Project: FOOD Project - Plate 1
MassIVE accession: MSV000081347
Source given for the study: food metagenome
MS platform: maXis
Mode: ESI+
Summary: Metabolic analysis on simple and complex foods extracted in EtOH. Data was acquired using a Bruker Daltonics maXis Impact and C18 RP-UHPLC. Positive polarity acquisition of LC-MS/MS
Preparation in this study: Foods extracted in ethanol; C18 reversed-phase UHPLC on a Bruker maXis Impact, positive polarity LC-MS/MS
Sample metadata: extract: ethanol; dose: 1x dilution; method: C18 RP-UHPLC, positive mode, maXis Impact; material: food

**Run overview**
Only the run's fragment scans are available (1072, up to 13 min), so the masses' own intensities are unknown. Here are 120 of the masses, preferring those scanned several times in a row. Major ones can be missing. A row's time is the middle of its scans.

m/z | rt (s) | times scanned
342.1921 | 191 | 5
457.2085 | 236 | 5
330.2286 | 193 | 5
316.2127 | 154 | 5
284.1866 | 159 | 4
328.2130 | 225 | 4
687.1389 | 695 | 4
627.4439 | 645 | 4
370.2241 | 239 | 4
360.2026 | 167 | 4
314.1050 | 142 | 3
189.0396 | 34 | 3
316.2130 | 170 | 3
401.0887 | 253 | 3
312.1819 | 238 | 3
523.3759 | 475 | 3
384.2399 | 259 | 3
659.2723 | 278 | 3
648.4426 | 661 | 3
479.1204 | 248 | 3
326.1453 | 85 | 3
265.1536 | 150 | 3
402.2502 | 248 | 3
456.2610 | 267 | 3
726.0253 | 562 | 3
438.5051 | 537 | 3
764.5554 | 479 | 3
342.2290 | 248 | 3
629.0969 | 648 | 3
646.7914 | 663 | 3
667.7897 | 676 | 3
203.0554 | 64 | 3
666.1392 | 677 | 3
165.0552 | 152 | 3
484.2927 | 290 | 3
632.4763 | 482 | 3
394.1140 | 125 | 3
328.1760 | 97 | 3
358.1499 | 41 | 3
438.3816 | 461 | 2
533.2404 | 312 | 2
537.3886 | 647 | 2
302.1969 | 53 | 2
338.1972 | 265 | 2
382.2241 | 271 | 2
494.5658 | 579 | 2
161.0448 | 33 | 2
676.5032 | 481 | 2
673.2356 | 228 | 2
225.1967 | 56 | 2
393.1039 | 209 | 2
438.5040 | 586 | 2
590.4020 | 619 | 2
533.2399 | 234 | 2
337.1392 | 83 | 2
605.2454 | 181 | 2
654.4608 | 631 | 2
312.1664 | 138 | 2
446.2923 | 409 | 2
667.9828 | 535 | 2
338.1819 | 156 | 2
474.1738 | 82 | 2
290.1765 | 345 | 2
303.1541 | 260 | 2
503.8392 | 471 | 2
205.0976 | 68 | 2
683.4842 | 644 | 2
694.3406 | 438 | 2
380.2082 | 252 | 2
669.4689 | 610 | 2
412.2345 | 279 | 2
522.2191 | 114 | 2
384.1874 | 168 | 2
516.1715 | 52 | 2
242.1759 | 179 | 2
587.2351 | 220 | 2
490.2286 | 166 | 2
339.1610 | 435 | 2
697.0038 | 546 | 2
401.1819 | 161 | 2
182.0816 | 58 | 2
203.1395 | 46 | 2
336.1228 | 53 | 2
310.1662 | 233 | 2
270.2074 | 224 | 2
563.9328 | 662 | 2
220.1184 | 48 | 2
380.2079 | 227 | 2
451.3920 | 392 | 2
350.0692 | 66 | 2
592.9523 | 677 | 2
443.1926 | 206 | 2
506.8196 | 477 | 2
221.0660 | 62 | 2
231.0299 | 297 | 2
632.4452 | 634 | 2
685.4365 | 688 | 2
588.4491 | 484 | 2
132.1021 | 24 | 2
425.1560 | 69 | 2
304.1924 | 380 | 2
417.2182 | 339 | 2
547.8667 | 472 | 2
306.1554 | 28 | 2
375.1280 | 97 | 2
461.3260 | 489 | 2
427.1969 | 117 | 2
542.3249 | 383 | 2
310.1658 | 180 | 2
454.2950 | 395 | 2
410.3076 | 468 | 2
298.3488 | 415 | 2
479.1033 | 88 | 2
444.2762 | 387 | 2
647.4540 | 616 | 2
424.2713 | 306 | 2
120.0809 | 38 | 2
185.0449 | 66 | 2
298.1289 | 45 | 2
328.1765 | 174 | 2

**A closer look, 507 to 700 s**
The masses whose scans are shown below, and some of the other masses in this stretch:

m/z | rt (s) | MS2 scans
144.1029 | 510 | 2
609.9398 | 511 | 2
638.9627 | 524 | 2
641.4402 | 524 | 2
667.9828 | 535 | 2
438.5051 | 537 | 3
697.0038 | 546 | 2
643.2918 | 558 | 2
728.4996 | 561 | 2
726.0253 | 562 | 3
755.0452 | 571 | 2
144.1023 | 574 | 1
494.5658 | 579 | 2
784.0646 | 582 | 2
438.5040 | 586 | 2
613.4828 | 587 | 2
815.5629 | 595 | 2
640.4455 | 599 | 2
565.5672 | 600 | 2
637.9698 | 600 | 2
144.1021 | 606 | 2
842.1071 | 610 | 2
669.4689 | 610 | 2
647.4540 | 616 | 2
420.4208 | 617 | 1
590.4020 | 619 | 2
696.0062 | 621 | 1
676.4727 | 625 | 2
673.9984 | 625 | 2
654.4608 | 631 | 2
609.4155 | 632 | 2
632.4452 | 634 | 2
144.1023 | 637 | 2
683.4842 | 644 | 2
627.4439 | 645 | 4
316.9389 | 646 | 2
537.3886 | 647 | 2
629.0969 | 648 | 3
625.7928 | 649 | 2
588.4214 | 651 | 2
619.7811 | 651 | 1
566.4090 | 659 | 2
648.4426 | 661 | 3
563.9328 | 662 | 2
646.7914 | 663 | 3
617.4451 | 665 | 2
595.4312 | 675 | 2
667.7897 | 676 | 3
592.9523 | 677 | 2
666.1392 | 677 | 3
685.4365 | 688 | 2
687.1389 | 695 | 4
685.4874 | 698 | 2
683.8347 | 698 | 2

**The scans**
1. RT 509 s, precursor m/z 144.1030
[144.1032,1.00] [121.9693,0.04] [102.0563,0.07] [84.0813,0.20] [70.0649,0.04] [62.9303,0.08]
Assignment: Ion formula C7H14NO2+; adduct and structure open.
Fragment ions: 70.0649: C4H8N+ (C3H6O2 lost) | 84.0813: C5H10N+ (C2H4O2 lost) | 102.0563: C4H8NO2+ (C3H6 lost) | 144.1032: C7H14NO2+ (precursor)

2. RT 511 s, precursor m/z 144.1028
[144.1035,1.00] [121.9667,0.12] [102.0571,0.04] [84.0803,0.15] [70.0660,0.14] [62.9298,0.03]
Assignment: Ion formula C7H14NO2+; adduct and structure open.
Fragment ions: 70.0660: C4H8N+ (C3H6O2 lost) | 84.0803: C5H10N+ (C2H4O2 lost) | 144.1035: C7H14NO2+ (precursor)

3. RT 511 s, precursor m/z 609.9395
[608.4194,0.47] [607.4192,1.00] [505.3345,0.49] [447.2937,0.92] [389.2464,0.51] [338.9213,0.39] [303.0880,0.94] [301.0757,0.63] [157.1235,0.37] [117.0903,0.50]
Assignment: By mass alone: 157.1235 C9H17O2+. No confident formula. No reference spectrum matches.

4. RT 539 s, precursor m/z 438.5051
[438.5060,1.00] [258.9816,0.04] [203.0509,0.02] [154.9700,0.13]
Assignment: Tentative composition C30H64N+.

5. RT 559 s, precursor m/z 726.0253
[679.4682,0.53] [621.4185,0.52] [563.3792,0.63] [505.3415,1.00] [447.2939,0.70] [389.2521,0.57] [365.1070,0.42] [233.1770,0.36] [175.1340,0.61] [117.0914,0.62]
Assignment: No confident formula. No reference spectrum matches.

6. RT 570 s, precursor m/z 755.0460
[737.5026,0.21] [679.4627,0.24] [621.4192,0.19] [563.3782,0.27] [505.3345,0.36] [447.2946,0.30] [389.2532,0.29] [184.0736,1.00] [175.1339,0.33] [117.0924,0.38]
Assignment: By mass alone: 117.0924 C6H13O2+. No confident formula. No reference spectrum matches.

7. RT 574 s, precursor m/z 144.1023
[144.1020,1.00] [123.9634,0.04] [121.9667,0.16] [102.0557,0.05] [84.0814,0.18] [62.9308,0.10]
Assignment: Precursor loses C3H6 to 102.0557, C2H4O2 to 84.0814. By mass alone: 102.0557 C4H8NO2+, 84.0814 C5H10N+. Commonly read as 84.0814 (lysine or pipecolate immonium), though other structures fit. No confident formula. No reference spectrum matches.

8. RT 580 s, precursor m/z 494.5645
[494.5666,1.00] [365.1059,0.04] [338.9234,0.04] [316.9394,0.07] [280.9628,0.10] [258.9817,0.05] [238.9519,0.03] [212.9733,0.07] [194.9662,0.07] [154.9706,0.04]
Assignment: Likely inorganic or metal-containing ion.

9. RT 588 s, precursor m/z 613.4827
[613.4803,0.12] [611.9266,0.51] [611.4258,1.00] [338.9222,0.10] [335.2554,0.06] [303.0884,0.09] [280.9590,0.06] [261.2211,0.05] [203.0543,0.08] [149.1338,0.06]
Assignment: Ion formula C39H65O5+; adduct and structure open. A better scan would help confirm this. Some main peaks are unassigned, so the spectrum may be mixed.

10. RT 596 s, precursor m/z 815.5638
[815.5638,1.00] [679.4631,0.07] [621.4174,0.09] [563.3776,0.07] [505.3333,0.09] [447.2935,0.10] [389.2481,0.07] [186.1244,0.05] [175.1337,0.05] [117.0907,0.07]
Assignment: No confident formula. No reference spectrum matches.

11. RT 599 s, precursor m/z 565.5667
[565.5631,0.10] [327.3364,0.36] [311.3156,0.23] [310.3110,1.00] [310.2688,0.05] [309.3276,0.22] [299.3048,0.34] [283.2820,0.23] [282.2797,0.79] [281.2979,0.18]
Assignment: [M+H]+ of C36H72N2O2; probably N-[2-(hexadecanoylamino)ethyl]octadecanamide, CCCCCCCCCCCCCCCCCC(=O)NCCNC(=O)CCCCCCCCCCCCCCC or a near isomer. Class: Fatty Acyls.
Fragment ions: 281.2979: C18H37N2+ | 282.2797: C18H36NO+ | 309.3276: C20H41N2+ | 310.3110: C20H40NO+ | 327.3364: C20H43N2O+ | 565.5631: C36H73N2O2+ (precursor)

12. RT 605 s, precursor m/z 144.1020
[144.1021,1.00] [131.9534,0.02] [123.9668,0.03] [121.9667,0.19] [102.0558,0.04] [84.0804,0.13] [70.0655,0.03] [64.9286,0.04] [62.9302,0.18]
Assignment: Precursor loses C3H6 to 102.0558, C2H4O2 to 84.0804. By mass alone: 102.0558 C4H8NO2+, 84.0804 C5H10N+, 70.0655 C4H8N+. Commonly read as 84.0804 (lysine or pipecolate immonium), 70.0655 (proline immonium), though other structures fit. No confident formula. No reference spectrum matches.

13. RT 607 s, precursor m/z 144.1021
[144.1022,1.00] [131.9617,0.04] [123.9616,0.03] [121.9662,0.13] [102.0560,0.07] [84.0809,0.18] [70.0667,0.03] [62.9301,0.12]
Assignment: Precursor loses C3H6 to 102.0560, C2H4O2 to 84.0809. By mass alone: 102.0560 C4H8NO2+, 84.0809 C5H10N+. Commonly read as 84.0809 (lysine or pipecolate immonium), though other structures fit. No confident formula. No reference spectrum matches.

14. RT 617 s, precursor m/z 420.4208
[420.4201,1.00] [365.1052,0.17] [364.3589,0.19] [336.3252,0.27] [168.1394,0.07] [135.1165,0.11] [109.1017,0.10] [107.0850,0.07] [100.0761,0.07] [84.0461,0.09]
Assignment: Precursor loses C4H8 to 364.3589. By mass alone: 109.1017 C8H13+. No confident formula. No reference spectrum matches.

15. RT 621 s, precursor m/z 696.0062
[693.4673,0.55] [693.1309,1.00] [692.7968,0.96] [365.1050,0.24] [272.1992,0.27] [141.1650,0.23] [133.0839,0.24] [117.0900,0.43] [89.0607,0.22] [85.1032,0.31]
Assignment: By mass alone: 141.1650 C10H21+, 89.0607 C4H9O2+. Commonly read as 89.0607 (polyethylene glycol unit), though other structures fit. No confident formula. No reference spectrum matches.

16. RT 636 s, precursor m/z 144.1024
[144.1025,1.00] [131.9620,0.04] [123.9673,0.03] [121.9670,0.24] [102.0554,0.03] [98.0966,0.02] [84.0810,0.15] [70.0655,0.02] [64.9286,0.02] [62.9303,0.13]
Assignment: Likely inorganic or metal-containing ion.

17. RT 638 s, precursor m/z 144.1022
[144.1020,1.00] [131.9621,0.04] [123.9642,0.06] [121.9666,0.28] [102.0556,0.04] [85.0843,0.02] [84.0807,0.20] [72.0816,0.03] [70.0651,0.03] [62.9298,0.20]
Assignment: Likely inorganic or metal-containing ion. A better scan would help confirm this.

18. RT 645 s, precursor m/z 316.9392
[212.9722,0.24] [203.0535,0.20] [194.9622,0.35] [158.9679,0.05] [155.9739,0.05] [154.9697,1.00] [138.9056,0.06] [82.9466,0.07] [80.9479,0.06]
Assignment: Likely inorganic or metal-containing ion.

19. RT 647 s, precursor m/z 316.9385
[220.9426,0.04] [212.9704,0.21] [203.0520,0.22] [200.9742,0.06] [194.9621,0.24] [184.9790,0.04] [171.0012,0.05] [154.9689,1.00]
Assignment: Likely inorganic or metal-containing ion.

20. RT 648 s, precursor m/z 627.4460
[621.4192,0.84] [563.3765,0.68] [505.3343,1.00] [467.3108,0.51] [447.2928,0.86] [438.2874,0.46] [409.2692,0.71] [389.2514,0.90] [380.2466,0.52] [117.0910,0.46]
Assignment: No confident formula. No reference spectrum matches.

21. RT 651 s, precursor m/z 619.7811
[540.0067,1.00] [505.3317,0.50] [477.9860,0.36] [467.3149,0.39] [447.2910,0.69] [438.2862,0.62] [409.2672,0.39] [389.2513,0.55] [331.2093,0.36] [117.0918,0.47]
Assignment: No confident formula. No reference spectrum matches.

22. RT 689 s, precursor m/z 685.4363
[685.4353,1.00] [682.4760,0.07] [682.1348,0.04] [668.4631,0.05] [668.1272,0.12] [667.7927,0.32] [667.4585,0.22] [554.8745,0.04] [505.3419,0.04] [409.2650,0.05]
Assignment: Tentative composition C42H63NaO4P+. This ion alone may not settle the call.

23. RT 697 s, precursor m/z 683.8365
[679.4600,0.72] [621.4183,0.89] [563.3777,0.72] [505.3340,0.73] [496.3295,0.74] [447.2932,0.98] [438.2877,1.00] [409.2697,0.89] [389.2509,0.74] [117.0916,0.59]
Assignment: No confident formula. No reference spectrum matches.

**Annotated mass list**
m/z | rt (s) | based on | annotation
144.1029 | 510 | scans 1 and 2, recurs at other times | C7H14NO2+ (perhaps background, or a peak's tail)
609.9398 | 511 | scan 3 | unknown
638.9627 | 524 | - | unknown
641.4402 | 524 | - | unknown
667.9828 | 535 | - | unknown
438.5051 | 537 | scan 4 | tentatively C30H64N+
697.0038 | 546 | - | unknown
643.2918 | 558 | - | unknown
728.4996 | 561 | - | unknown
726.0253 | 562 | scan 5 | unknown
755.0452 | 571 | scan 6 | unknown
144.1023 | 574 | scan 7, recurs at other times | unknown (perhaps background, or a peak's tail)
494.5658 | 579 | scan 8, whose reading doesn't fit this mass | unknown
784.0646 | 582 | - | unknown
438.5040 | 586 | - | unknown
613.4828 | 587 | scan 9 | probably C39H65O5+ (the spectrum may be mixed)
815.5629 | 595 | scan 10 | unknown
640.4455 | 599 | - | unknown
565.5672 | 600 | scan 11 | likely N-[2-(hexadecanoylamino)ethyl]octadecanamide or an isomer, C36H72N2O2 [M+H]+, usually a lab contaminant
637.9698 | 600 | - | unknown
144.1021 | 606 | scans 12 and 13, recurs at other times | unknown (perhaps background, or a peak's tail)
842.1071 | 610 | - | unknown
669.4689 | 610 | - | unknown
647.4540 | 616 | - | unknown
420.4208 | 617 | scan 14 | unknown
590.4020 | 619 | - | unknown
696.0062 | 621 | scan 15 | unknown
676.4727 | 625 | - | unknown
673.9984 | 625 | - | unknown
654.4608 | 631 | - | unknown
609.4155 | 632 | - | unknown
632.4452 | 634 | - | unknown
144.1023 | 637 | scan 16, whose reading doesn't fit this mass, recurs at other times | unknown (perhaps background, or a peak's tail)
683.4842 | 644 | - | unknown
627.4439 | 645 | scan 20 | unknown
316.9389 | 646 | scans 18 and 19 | probably an inorganic or metal-containing ion
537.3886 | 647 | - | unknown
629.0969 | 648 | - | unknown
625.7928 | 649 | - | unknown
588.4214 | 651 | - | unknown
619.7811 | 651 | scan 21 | unknown
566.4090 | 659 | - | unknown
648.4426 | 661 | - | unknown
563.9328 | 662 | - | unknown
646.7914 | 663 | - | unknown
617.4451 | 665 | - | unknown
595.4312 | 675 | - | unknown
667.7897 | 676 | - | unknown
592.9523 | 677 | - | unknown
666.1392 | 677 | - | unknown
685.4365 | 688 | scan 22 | tentatively C42H63NaO4P+
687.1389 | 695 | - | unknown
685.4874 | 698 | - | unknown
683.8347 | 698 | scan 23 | unknown